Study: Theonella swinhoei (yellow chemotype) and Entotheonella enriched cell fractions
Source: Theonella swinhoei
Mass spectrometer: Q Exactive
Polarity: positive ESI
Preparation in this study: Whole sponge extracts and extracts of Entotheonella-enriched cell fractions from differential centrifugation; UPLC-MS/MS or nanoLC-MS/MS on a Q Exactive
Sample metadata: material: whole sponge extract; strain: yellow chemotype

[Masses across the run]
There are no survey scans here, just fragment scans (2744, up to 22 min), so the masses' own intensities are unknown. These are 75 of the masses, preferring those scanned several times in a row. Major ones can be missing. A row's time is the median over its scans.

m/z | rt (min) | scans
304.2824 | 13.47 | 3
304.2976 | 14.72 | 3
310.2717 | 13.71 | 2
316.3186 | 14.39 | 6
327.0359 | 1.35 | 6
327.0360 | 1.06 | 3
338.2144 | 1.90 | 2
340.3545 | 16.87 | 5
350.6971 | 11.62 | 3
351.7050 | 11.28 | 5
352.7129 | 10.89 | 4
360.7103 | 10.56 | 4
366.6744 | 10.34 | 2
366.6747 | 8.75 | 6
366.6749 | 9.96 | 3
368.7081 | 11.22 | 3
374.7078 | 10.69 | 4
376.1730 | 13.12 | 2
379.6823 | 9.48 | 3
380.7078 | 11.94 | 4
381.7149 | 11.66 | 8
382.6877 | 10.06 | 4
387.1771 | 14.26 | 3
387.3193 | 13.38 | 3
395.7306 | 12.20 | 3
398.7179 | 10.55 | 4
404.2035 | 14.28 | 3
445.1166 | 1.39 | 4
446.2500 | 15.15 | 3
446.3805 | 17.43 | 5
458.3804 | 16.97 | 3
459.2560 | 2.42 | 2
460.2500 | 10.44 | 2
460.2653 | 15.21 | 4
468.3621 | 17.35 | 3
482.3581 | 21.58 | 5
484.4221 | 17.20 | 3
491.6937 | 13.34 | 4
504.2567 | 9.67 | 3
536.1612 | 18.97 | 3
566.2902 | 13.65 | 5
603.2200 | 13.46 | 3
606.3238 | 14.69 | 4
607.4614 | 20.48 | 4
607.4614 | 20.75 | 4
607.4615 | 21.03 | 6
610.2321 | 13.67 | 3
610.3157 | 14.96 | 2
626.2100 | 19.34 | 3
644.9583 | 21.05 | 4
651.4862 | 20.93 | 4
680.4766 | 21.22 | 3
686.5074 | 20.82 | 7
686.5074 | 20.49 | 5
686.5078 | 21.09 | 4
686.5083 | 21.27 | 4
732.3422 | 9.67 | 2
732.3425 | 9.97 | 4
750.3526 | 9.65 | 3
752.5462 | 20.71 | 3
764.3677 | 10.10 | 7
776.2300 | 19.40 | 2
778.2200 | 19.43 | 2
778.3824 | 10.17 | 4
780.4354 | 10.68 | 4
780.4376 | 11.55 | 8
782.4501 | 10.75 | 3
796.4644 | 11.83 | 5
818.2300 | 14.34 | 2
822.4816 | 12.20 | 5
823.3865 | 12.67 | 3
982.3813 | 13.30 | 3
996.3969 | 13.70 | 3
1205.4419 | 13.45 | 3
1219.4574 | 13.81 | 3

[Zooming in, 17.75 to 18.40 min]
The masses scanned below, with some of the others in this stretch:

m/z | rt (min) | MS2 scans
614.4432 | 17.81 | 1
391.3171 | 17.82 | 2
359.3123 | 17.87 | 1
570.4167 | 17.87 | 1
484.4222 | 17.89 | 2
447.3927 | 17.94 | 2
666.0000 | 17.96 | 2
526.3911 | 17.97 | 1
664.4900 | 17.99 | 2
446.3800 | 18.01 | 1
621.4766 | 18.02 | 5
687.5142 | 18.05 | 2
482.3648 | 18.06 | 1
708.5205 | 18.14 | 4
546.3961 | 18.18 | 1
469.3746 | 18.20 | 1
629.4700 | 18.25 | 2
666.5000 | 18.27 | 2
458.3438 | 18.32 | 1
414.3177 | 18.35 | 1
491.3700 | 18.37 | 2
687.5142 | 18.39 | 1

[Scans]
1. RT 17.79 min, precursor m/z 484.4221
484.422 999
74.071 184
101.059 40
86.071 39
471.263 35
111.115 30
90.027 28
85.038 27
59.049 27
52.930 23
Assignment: Fragments with one fitting formula: 101.059 C5H9O2+, 86.071 C3H8N3+, 74.071 C2H8N3+, 59.049 C3H7O+. Candidate ion formulas, none certain: C31H54N3O+, score 0.18.

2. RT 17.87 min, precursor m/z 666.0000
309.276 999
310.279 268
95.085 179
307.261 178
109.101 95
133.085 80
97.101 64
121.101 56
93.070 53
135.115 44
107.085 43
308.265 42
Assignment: Fragments with one fitting formula: 121.101 C9H13+, 109.101 C8H13+, 97.101 C7H13+, 95.085 C7H11+, 93.070 C7H9+.

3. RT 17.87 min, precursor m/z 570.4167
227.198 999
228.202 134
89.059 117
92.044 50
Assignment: [M+NH4]+ of C28H56O10; probably CCCCCCCCCCCC(=O)OCCOCCOCCOCCOCCOCCOCCOCCO or a near isomer. Class: Fatty Acyls.
Peak formulas, by exact mass:
- 89.059 C4H9O2+
- 227.198 C14H27O2+

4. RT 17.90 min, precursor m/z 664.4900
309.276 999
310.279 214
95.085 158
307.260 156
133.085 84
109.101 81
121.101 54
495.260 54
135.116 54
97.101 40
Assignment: Fragments with one fitting formula: 135.116 C10H15+, 121.101 C9H13+, 109.101 C8H13+, 95.085 C7H11+.

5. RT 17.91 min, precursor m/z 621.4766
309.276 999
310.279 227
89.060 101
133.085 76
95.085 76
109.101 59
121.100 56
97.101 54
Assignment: Fragments with one fitting formula: 121.100 C9H13+, 109.101 C8H13+, 97.101 C7H13+, 95.085 C7H11+, 89.060 C4H9O2+.

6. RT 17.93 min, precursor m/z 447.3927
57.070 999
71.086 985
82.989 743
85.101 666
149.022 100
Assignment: Ion C26H56O3P+, likely [M+H]+ of C26H55O3P; structure open.
Peak formulas, by exact mass:
- 57.070 C4H9+
- 71.086 C5H11+
- 82.989 H4O3P+
- 85.101 C6H13+

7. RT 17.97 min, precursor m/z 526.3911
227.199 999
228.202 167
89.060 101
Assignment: [M+NH4]+ of C26H52O9; a weak lead is CCCCCCCCCCCC(=O)OCCOCCOCCOCCOCCOCCOCCO or something close to it.
Peak formulas, by exact mass:
- 89.060 C4H9O2+
- 227.199 C14H27O2+

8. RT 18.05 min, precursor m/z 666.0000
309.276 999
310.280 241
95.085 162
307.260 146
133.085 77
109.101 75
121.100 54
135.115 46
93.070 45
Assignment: Fragments with one fitting formula: 133.085 C6H13O3+, 121.100 C9H13+, 109.101 C8H13+, 95.085 C7H11+.

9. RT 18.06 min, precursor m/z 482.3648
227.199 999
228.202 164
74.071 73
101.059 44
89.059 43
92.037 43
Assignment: [M+NH4]+ of C24H48O8; probably CCCCCCCCCCCC(=O)OCCOCCOCCOCCOCCOCCO or a near isomer. Class: Fatty Acyls.
Peak formulas, by exact mass:
- 89.059 C4H9O2+
- 101.059 C5H9O2+
- 227.199 C14H27O2+

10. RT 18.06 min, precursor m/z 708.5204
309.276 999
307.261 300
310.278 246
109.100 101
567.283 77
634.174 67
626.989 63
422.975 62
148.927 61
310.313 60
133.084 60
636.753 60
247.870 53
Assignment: Fragments with one fitting formula: 109.100 C8H13+. Candidate ion formulas, none certain: C37H74NO11+, score 0.24.

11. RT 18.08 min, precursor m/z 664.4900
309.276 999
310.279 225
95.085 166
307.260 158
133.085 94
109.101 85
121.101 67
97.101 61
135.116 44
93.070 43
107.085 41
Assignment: Fragments with one fitting formula: 121.101 C9H13+, 109.101 C8H13+, 97.101 C7H13+, 95.085 C7H11+.

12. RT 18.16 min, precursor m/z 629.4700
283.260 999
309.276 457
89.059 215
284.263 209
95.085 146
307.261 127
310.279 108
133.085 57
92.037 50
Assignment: Fragments with one fitting formula: 95.085 C7H11+, 89.059 C4H9O2+. Possible markers: 89.059 (polyethylene glycol unit).

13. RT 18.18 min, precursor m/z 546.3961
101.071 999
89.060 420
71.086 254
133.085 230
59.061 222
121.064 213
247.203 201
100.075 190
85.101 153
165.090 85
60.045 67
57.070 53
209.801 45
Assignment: Ion formula C29H56NO8+; adduct and structure open. Class: Phenol ethers.
Peak formulas, by exact mass:
- 57.070 C4H9+
- 71.086 C5H11+
- 85.101 C6H13+
- 121.064 C8H9O+
- 165.090 C10H13O2+

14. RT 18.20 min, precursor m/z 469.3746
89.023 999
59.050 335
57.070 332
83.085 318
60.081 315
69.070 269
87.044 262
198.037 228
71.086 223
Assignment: Ion formula C26H55NaO3P+; adduct and structure open. Another ion of the same compound would help confirm this.

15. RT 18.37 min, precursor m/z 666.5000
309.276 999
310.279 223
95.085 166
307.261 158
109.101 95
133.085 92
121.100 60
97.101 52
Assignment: Fragments with one fitting formula: 121.100 C9H13+, 109.101 C8H13+, 97.101 C7H13+, 95.085 C7H11+.

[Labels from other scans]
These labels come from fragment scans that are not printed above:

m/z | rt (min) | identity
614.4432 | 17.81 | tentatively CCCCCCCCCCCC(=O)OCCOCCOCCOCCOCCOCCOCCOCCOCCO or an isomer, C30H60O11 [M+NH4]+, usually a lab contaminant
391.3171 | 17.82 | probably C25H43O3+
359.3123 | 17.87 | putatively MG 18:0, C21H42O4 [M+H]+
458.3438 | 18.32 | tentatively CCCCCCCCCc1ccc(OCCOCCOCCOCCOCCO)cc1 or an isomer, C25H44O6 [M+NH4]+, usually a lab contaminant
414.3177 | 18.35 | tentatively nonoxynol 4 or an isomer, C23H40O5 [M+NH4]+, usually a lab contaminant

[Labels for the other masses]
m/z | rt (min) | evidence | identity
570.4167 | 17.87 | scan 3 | likely CCCCCCCCCCCC(=O)OCCOCCOCCOCCOCCOCCOCCOCCO or an isomer, C28H56O10 [M+NH4]+, usually a lab contaminant
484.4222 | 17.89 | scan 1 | no label
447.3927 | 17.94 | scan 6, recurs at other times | probably C26H55O3P [M+H]+ (perhaps background, or a peak's tail)
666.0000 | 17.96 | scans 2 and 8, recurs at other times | no label (perhaps background, or a peak's tail)
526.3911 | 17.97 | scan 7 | tentatively CCCCCCCCCCCC(=O)OCCOCCOCCOCCOCCOCCOCCO or an isomer, C26H52O9 [M+NH4]+, usually a lab contaminant
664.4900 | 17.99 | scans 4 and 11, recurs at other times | no label (perhaps background, or a peak's tail)
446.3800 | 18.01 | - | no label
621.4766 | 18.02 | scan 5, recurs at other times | no label (perhaps background, or a peak's tail)
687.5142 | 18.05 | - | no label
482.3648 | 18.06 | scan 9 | likely CCCCCCCCCCCC(=O)OCCOCCOCCOCCOCCOCCO or an isomer, C24H48O8 [M+NH4]+, usually a lab contaminant
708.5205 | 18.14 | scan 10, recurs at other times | no label (perhaps background, or a peak's tail)
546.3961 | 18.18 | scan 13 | C29H56NO8+
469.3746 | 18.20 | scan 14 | probably C26H55NaO3P+
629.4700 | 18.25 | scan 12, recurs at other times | no label (perhaps background, or a peak's tail)
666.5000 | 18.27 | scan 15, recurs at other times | no label (perhaps background, or a peak's tail)
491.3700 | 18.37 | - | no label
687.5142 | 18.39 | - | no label